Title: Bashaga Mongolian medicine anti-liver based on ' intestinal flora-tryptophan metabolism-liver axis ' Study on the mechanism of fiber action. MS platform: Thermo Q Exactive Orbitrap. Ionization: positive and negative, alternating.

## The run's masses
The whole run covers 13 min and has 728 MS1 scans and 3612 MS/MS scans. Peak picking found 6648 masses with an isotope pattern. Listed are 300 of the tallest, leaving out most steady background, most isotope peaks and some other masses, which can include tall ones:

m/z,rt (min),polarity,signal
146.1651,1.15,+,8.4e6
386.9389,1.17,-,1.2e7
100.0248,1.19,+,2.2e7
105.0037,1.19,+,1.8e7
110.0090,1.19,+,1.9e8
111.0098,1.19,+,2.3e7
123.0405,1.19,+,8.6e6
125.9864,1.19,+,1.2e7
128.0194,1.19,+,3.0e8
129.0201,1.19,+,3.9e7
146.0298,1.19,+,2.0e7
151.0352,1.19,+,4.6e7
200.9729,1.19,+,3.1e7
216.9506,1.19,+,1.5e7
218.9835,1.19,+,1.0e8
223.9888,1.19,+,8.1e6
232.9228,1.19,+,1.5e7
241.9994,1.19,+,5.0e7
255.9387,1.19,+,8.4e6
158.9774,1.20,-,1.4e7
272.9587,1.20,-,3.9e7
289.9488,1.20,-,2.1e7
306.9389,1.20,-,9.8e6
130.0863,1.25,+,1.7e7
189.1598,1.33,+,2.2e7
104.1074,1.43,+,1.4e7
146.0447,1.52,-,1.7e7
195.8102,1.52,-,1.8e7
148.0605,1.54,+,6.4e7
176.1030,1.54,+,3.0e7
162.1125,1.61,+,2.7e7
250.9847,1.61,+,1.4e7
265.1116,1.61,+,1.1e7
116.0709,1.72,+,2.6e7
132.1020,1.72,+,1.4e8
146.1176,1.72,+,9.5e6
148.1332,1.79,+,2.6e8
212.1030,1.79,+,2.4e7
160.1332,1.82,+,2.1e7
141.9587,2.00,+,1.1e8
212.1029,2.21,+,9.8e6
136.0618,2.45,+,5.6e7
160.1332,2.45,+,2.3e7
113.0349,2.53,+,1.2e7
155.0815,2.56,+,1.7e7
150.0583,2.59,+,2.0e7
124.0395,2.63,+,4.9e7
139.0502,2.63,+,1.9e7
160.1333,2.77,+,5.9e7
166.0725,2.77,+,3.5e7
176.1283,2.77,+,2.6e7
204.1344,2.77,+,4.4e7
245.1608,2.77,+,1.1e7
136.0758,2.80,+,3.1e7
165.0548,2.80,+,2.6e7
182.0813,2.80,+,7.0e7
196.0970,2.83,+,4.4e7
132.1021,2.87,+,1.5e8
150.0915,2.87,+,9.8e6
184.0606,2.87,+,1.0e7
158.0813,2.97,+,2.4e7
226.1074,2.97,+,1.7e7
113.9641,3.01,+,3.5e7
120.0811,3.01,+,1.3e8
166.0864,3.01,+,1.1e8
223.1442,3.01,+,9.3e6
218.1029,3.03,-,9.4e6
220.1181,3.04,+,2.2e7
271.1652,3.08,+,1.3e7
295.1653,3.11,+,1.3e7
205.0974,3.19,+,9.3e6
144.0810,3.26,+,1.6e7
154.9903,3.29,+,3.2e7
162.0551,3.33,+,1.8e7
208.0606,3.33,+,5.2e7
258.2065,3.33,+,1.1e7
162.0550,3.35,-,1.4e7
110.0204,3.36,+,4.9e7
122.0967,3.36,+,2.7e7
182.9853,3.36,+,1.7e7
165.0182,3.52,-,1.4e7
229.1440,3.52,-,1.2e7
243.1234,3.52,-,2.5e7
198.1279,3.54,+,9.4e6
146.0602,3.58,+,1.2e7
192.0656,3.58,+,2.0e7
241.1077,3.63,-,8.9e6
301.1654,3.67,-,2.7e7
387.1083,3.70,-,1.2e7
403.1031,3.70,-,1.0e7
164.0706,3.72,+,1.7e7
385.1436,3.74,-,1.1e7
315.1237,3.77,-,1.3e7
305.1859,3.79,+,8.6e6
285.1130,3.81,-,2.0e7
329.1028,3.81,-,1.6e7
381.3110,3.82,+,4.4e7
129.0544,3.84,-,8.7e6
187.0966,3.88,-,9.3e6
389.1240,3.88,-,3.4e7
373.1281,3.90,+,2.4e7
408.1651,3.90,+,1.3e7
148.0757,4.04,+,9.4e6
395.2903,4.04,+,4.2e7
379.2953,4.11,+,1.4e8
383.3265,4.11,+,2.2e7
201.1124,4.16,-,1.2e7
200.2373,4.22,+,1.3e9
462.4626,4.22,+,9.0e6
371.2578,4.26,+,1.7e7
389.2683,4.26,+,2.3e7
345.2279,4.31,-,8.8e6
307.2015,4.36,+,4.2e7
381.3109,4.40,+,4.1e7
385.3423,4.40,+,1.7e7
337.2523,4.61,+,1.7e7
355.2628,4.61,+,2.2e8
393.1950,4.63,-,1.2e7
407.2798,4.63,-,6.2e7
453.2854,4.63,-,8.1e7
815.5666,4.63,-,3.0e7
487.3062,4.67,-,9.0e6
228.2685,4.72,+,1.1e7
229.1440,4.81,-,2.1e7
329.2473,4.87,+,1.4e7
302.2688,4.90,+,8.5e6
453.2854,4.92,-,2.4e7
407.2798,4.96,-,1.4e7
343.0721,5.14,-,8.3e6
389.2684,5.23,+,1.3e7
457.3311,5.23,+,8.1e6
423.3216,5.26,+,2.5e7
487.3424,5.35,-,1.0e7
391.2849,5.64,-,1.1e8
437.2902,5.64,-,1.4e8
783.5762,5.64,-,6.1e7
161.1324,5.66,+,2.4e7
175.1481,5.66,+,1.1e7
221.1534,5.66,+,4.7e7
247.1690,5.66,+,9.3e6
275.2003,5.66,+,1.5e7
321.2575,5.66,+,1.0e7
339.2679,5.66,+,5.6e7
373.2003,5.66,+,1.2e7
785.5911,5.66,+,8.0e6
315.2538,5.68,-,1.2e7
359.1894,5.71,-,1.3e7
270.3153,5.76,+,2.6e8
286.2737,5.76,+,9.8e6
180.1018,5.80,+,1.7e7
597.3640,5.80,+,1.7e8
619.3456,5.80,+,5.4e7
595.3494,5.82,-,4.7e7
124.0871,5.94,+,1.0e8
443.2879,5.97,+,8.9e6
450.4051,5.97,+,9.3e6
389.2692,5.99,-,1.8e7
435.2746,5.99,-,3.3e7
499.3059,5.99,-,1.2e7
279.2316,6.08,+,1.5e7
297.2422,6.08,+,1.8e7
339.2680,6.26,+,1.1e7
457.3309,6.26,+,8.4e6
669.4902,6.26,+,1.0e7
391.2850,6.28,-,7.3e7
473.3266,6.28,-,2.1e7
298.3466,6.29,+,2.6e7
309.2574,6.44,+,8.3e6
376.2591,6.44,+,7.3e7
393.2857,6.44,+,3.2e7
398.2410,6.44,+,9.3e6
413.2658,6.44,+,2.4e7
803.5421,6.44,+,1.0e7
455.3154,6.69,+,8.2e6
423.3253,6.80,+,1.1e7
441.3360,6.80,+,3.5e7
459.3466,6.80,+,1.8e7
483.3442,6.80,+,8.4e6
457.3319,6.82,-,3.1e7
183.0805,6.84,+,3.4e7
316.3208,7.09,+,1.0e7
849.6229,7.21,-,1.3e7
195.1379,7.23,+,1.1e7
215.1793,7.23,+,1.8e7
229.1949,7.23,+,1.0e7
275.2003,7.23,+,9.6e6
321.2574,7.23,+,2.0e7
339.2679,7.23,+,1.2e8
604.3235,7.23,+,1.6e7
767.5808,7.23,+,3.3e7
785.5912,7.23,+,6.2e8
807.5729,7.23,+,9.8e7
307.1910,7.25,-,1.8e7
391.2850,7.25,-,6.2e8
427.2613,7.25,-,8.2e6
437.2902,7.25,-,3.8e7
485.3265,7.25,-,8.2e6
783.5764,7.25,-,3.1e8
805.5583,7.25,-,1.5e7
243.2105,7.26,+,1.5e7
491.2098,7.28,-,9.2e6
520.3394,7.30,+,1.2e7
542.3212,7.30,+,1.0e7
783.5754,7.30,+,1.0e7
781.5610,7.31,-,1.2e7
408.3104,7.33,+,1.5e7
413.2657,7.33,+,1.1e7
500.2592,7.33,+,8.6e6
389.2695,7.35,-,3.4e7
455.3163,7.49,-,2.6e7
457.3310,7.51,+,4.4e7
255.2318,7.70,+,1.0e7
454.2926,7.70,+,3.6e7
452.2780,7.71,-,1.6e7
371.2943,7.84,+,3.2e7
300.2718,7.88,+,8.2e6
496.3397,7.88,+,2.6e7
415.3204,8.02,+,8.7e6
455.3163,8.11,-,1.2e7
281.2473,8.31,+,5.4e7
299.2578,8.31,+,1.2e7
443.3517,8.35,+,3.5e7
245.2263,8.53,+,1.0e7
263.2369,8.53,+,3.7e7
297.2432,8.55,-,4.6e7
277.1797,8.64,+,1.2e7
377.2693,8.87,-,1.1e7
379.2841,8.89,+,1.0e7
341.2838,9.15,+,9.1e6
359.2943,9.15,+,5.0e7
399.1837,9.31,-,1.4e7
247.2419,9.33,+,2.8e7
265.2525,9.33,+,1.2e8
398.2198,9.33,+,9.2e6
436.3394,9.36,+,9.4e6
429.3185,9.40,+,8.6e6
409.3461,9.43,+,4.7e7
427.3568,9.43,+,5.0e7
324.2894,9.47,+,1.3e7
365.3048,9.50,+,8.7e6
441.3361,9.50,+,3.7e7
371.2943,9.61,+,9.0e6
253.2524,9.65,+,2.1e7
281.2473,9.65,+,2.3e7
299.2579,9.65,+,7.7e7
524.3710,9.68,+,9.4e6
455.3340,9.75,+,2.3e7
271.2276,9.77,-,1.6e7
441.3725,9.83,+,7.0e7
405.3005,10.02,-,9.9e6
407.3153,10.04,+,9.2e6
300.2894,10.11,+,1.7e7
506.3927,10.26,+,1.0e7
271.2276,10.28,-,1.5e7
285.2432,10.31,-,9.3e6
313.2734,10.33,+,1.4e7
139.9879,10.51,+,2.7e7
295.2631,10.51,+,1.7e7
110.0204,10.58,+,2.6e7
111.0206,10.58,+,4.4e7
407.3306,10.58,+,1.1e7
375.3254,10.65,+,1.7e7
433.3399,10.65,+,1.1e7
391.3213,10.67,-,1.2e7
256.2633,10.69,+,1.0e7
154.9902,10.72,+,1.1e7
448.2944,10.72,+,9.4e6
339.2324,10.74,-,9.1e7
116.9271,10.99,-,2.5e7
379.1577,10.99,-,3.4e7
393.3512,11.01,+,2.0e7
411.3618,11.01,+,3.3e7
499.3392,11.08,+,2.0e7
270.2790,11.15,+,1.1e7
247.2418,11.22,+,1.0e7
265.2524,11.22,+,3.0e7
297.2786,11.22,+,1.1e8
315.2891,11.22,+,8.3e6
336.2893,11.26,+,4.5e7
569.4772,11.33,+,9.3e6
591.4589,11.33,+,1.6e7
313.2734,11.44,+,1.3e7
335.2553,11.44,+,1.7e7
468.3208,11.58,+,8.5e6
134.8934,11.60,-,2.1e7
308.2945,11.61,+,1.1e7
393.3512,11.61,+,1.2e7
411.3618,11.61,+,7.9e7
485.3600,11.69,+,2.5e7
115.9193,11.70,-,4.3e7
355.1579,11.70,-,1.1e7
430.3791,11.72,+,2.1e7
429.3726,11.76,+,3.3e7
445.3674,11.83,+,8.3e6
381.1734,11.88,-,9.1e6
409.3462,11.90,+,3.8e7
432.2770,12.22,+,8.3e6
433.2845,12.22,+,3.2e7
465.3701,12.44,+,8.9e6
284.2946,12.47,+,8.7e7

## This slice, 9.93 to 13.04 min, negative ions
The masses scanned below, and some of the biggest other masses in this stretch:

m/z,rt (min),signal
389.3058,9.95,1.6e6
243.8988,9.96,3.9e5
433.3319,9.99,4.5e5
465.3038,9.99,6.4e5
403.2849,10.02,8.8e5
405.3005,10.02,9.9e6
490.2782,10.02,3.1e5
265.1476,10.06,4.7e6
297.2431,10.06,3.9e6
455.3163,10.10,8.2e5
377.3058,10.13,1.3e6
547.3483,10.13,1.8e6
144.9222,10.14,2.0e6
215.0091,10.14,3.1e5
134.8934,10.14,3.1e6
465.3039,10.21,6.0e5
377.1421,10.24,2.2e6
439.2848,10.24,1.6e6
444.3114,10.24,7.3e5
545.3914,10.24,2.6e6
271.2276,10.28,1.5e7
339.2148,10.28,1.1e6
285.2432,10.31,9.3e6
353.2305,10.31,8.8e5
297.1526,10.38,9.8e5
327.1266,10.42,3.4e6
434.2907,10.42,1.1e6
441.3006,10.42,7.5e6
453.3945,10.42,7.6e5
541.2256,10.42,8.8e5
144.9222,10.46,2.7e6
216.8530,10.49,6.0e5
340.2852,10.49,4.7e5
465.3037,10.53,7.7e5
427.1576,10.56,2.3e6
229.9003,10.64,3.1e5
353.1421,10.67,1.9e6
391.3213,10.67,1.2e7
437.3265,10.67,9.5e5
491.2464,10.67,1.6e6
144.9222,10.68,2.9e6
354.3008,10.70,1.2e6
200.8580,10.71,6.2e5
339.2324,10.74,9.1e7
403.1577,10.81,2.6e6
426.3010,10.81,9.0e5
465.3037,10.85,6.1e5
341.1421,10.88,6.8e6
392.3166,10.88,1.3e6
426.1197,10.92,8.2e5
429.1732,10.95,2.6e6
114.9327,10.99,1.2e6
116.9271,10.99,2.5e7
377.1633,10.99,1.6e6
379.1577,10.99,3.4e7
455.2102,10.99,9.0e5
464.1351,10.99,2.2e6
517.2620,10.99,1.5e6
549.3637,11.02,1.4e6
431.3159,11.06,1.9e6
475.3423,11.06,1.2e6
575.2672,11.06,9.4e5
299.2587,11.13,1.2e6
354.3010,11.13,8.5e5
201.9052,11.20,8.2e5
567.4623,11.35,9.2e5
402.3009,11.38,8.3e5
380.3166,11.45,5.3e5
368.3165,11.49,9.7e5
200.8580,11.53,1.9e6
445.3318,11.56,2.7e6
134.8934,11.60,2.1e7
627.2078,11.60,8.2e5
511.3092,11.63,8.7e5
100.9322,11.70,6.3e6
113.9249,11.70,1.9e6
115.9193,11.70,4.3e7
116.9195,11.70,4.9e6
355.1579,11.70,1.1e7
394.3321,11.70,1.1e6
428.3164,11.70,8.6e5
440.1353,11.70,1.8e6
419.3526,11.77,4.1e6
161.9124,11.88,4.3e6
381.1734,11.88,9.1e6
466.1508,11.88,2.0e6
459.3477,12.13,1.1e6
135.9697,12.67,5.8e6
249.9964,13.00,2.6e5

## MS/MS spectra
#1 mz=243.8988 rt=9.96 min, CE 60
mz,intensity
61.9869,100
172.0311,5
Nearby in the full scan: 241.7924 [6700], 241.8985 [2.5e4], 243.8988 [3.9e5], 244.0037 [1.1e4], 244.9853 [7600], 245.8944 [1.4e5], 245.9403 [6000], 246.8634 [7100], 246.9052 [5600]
Reads as inorganic or metal-containing ion.

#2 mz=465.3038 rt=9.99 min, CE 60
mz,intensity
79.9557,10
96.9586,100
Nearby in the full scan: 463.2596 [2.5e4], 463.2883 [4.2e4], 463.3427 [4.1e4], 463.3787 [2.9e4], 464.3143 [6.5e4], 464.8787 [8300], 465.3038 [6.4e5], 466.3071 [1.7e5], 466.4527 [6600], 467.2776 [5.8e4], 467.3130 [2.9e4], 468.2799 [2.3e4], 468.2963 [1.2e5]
The ion is C27H45O4S-.

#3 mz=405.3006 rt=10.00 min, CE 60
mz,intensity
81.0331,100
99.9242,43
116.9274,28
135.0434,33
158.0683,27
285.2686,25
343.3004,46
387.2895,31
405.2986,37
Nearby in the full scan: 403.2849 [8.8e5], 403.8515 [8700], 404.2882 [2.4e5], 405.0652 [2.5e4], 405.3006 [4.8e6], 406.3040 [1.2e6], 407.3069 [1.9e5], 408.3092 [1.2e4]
Best ion formula, uncertain: C25H41O4-. A better scan would help confirm this.

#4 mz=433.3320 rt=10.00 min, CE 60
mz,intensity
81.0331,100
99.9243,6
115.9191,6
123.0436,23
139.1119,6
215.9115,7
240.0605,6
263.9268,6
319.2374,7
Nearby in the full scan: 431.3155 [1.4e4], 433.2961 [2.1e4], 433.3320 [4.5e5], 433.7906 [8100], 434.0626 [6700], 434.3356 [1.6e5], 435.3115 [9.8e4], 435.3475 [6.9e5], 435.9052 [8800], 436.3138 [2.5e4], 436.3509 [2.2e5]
Best ion formula, uncertain: C27H45O4-.

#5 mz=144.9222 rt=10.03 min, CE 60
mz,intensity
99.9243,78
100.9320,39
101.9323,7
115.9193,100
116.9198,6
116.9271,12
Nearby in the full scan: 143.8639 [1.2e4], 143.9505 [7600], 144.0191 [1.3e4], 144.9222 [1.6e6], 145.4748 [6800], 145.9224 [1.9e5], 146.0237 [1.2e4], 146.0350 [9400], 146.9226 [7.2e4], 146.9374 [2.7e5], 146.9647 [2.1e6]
Reads as inorganic or metal-containing ion.

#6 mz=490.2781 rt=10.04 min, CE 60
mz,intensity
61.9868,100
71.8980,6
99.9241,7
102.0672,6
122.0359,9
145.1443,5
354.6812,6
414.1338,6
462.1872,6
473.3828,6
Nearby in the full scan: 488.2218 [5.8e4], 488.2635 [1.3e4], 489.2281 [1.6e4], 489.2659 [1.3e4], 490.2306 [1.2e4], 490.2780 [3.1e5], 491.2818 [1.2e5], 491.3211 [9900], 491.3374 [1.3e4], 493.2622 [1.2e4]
Best ion formula, uncertain: C25H41NNaO7-. Another ion of the same compound would help confirm this. Some main peaks are unassigned, so the spectrum may be mixed.

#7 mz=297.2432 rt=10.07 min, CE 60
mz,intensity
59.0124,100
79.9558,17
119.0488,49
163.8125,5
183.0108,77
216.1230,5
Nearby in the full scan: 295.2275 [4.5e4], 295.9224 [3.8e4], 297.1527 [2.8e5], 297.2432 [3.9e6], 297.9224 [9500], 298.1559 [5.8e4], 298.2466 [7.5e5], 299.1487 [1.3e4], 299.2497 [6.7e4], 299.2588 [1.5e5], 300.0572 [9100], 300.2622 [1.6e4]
Best ion formula, uncertain: C18H33O3-.

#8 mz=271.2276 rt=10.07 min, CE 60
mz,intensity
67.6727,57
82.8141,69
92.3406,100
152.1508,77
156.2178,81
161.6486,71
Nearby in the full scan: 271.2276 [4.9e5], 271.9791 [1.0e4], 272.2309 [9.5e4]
Best ion formula, uncertain: C16H31O3-. A better scan would help confirm this. Some main peaks are unassigned, so the spectrum may be mixed.

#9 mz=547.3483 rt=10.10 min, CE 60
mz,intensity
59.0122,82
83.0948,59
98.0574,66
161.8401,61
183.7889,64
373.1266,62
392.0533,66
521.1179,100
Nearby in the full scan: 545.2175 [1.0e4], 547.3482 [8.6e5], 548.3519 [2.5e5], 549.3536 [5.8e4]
Best ion formula, uncertain: C28H51O10-. Some main peaks are unassigned, so the spectrum may be mixed.

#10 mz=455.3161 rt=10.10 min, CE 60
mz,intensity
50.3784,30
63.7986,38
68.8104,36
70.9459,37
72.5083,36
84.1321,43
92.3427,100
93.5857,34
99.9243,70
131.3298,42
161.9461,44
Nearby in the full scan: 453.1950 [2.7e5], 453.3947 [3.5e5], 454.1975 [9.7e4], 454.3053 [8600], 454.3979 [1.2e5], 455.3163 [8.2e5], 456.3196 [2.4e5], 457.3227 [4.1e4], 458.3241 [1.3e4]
Best ion formula, uncertain: C29H43O4-. Some main peaks are unassigned, so the spectrum may be mixed.

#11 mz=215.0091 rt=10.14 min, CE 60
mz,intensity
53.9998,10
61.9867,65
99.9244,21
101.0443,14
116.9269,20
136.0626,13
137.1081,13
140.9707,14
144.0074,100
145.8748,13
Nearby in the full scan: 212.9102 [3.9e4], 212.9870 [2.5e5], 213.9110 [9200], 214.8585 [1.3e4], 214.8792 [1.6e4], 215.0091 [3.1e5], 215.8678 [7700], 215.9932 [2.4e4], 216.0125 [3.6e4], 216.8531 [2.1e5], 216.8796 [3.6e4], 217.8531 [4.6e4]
Reads as inorganic or metal-containing ion. A better scan would help confirm this.

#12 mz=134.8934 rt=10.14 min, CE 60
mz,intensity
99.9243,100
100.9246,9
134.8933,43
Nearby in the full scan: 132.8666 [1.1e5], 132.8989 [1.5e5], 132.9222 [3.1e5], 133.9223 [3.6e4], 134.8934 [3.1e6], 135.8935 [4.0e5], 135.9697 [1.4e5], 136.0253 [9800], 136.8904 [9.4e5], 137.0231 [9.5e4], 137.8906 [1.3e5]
Reads as inorganic or metal-containing ion. A better scan would help confirm this.

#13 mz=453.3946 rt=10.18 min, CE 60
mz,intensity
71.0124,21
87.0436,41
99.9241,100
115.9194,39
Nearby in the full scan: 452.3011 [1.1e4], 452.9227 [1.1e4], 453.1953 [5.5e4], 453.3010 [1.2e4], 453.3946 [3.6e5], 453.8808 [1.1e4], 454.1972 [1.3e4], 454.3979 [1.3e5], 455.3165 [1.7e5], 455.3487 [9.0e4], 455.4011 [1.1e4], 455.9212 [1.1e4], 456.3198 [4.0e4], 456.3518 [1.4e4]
Best ion formula, uncertain: C28H53O4-. A better scan would help confirm this. Some main peaks are unassigned, so the spectrum may be mixed.

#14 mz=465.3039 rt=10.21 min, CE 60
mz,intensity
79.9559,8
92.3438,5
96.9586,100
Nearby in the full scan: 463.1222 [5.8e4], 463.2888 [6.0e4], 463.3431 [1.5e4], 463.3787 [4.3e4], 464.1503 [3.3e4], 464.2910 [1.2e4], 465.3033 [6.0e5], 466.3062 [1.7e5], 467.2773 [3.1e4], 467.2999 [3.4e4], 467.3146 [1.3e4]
The ion is C27H45O4S-. Some main peaks are unassigned, so the spectrum may be mixed.

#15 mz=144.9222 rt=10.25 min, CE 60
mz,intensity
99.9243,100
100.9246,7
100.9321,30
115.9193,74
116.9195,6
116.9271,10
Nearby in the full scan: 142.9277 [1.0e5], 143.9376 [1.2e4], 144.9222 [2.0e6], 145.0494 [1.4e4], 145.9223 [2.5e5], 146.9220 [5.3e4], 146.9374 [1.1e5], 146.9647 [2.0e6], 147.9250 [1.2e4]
Reads as inorganic or metal-containing ion.

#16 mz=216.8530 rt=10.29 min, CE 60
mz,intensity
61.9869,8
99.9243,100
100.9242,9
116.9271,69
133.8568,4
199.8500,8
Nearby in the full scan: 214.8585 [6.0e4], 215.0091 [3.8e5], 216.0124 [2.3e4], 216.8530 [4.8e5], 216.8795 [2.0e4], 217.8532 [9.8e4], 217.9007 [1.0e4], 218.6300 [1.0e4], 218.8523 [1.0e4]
Reads as inorganic or metal-containing ion.

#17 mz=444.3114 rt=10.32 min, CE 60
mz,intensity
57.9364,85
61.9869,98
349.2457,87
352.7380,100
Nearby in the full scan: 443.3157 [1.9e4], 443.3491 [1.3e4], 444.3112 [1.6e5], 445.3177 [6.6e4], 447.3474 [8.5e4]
Best ion formula, uncertain: C27H42NO4-. Some main peaks are unassigned, so the spectrum may be mixed.

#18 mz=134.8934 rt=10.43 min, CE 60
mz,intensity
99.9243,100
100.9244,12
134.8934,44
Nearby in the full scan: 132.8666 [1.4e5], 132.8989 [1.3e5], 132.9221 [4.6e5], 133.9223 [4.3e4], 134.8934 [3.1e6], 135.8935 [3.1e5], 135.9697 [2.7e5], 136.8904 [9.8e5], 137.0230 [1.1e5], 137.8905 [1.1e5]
Reads as inorganic or metal-containing ion.

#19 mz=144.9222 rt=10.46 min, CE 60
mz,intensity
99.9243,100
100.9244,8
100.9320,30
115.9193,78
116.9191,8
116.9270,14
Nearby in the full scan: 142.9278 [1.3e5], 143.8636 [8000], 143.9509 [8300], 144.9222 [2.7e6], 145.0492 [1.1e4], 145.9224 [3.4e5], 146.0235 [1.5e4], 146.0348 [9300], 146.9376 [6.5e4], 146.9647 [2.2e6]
Reads as inorganic or metal-containing ion.

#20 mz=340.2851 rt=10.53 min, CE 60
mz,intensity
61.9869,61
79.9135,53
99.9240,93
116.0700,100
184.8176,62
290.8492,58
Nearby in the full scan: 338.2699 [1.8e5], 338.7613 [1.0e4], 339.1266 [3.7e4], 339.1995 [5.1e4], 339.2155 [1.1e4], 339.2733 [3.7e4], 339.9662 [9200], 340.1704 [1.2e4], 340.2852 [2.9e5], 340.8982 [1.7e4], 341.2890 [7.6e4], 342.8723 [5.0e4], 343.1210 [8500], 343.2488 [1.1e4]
Best ion formula, uncertain: C20H38NO3-. A better scan would help confirm this. Some main peaks are unassigned, so the spectrum may be mixed.

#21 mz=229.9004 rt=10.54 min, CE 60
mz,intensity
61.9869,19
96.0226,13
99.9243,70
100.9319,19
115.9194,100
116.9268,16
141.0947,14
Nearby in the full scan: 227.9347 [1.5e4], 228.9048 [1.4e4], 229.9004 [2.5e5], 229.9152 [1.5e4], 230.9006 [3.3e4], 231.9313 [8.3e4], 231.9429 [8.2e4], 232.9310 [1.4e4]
Reads as inorganic or metal-containing ion.

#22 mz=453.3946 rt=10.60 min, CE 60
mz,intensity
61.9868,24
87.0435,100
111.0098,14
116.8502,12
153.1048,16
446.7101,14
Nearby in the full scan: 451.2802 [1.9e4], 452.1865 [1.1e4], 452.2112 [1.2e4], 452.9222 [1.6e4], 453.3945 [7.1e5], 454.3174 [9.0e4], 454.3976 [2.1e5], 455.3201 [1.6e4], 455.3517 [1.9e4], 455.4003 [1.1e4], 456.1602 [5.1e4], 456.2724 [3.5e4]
Best ion formula, uncertain: C28H53O4-. Some main peaks are unassigned, so the spectrum may be mixed.

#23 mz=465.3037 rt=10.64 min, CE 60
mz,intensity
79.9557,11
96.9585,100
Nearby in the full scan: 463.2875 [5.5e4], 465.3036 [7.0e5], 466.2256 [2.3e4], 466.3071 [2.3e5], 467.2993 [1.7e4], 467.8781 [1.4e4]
Tentatively cholesterol sulfate, CC(C)CCCC(C)C1CCC2C3CC=C4CC(OS(=O)(=O)O)CCC4(C)C3CCC12C (C27H46O4S, [M-H]-). Some main peaks are unassigned, so the spectrum may be mixed.

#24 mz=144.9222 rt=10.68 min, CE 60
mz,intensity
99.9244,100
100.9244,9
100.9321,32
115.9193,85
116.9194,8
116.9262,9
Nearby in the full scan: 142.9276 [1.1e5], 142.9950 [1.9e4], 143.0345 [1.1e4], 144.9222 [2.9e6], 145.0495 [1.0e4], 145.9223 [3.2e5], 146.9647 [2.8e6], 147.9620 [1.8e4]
Reads as inorganic or metal-containing ion.

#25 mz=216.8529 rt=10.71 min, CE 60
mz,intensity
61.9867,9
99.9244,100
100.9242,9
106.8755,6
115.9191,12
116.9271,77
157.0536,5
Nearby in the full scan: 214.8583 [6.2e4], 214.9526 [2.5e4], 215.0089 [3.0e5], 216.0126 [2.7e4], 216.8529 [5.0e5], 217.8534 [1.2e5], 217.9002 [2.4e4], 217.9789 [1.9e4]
Reads as inorganic or metal-containing ion.

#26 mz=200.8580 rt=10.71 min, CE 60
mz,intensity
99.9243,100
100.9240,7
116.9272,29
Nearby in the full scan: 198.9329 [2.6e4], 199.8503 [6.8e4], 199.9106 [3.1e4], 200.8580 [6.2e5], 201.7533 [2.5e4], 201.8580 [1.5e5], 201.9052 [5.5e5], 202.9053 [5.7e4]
Reads as inorganic or metal-containing ion.

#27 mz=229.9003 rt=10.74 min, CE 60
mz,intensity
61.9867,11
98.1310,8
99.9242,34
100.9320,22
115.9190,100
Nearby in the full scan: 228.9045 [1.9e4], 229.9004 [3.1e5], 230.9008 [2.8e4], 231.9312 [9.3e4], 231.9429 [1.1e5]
Reads as inorganic or metal-containing ion.

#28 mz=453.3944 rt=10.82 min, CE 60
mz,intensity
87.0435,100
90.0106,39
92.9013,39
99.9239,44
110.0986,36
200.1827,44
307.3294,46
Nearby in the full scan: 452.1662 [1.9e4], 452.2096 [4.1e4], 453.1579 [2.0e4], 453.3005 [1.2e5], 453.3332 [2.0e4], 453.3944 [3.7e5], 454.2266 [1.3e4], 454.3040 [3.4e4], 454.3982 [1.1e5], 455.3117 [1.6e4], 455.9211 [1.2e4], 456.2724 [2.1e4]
Best ion formula, uncertain: C28H53O4-. A better scan would help confirm this. Some main peaks are unassigned, so the spectrum may be mixed.

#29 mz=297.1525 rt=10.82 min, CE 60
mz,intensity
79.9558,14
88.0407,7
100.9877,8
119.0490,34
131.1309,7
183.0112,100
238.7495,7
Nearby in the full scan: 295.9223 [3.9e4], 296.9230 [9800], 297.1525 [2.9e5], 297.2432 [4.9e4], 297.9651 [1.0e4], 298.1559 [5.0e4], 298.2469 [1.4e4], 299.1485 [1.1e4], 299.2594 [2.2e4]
By mass alone: 131.1309 C5H15N4-, 88.0407 C3H6NO2-. No formula scored well. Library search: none.

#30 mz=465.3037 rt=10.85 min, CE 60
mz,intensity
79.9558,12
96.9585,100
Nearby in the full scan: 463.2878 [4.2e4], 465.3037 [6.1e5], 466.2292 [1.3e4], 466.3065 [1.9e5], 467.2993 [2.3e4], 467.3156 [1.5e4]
The ion is C27H45O4S-. Some main peaks are unassigned, so the spectrum may be mixed.

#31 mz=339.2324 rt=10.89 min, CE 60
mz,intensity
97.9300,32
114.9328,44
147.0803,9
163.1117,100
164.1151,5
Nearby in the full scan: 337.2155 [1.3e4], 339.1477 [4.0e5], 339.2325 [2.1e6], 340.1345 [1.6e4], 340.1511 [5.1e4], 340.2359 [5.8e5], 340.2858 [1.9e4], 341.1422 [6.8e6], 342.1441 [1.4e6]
Tentatively 2,2`-Methylenebis(6-tert-butyl-p-cresol), Cc1cc(Cc2cc(C)cc(C(C)(C)C)c2O)c(O)c(C(C)(C)C)c1 (C23H32O2, [M-H]-).

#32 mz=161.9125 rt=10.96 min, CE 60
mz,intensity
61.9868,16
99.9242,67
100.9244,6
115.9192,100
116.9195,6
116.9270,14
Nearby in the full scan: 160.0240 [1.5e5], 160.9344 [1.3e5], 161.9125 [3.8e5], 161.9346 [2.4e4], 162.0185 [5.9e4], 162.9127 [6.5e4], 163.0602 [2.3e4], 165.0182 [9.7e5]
Reads as inorganic or metal-containing ion.

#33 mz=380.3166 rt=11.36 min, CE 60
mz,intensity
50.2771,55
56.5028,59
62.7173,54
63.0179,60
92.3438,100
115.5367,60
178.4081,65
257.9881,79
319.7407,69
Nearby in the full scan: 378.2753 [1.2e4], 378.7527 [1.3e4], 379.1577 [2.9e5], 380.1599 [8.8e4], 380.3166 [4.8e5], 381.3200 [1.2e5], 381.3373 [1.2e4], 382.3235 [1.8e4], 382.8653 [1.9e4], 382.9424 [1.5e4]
Best ion formula, uncertain: C23H42NO3-. Some main peaks are unassigned, so the spectrum may be mixed.

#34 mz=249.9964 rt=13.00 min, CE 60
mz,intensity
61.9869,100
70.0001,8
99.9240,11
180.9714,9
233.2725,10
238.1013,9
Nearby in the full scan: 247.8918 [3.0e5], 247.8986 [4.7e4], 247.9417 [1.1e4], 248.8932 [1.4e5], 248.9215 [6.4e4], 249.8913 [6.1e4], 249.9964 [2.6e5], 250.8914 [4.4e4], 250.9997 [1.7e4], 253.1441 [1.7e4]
Reads as inorganic or metal-containing ion.

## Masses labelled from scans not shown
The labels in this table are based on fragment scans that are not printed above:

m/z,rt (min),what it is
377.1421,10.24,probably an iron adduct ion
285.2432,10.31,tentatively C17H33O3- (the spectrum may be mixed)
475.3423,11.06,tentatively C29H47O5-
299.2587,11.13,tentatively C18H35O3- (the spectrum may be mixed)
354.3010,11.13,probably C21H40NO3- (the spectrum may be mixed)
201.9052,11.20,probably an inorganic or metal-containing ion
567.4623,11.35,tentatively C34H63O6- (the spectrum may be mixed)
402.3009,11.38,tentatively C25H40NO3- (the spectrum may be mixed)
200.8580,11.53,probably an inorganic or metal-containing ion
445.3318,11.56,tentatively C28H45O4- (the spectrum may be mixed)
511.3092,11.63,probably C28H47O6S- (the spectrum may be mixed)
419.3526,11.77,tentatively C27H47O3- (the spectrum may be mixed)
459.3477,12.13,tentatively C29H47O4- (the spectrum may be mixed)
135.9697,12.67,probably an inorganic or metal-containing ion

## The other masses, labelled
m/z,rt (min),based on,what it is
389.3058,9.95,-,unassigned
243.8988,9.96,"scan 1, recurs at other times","probably an inorganic or metal-containing ion (perhaps background, or a peak's tail)"
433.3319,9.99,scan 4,tentatively C27H45O4-
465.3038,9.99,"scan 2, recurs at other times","probably C27H45O4S- (perhaps background, or a peak's tail)"
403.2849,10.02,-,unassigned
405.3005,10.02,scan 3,tentatively C25H41O4-
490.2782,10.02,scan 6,tentatively C25H41NNaO7- (the spectrum may be mixed)
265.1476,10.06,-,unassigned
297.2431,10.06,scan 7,tentatively C18H33O3-
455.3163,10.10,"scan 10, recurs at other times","tentatively C29H43O4- (the spectrum may be mixed) (perhaps background, or a peak's tail)"
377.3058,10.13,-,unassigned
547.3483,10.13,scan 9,tentatively C28H51O10- (the spectrum may be mixed)
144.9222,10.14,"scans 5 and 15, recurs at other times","probably an inorganic or metal-containing ion (perhaps background, or a peak's tail)"
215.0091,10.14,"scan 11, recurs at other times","probably an inorganic or metal-containing ion (perhaps background, or a peak's tail)"
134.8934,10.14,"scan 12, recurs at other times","probably an inorganic or metal-containing ion (perhaps background, or a peak's tail)"
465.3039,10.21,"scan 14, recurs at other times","probably C27H45O4S- (the spectrum may be mixed) (perhaps background, or a peak's tail)"
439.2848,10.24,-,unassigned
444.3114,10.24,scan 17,tentatively C27H42NO4- (the spectrum may be mixed)
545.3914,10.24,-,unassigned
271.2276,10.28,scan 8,"tentatively C16H31O3- (the spectrum may be mixed), which with 339.2148 and 353.2305 fits [M-H]- of C16H32O3"
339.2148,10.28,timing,probably [M-H+HCOONa]- of the molecule that gives 271.2276 (tentatively C16H32O3)
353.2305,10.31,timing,probably [M-H+CH3COONa]- of the molecule that gives 271.2276 (tentatively C16H32O3)
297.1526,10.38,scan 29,unassigned
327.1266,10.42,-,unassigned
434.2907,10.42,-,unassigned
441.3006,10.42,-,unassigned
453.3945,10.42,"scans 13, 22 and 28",tentatively C28H53O4- (the spectrum may be mixed)
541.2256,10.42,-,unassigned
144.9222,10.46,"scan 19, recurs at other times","probably an inorganic or metal-containing ion (perhaps background, or a peak's tail)"
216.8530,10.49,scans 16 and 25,probably an inorganic or metal-containing ion
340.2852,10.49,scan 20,tentatively C20H38NO3- (the spectrum may be mixed)
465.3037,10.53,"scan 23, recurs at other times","tentatively cholesterol sulfate, C27H46O4S [M-H]- (the spectrum may be mixed) (perhaps background, or a peak's tail)"
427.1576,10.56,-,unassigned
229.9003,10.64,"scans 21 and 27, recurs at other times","probably an inorganic or metal-containing ion (perhaps background, or a peak's tail)"
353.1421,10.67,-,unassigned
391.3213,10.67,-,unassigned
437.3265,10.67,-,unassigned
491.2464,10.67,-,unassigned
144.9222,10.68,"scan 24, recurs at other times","probably an inorganic or metal-containing ion (perhaps background, or a peak's tail)"
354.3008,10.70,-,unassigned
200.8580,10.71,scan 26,probably an inorganic or metal-containing ion
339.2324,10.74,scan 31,"tentatively 2,2`-Methylenebis(6-tert-butyl-p-cresol), C23H32O2 [M-H]-, usually a lab contaminant"
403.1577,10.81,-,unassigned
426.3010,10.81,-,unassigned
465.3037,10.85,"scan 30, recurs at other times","probably C27H45O4S- (the spectrum may be mixed) (perhaps background, or a peak's tail)"
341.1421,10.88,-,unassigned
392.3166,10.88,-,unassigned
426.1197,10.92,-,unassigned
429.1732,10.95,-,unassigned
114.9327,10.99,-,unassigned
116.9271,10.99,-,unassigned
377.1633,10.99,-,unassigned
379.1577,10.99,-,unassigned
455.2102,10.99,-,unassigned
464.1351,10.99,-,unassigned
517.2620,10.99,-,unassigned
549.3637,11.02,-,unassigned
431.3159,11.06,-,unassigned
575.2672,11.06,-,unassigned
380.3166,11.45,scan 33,tentatively C23H42NO3- (the spectrum may be mixed)
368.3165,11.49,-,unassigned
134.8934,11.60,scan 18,probably an inorganic or metal-containing ion
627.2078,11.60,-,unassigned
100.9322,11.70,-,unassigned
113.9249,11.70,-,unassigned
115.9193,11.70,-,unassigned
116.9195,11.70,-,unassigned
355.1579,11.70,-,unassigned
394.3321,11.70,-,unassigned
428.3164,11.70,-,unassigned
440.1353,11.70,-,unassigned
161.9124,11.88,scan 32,probably an inorganic or metal-containing ion
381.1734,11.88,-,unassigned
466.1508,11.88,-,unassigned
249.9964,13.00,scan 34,probably an inorganic or metal-containing ion

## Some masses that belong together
- At 10.28 min, 3 masses probably come from one molecule, C16H32O3: 271.2276 [M-H]-, 339.2148 [M-H+HCOONa]- and 353.2305 [M-H+CH3COONa]-.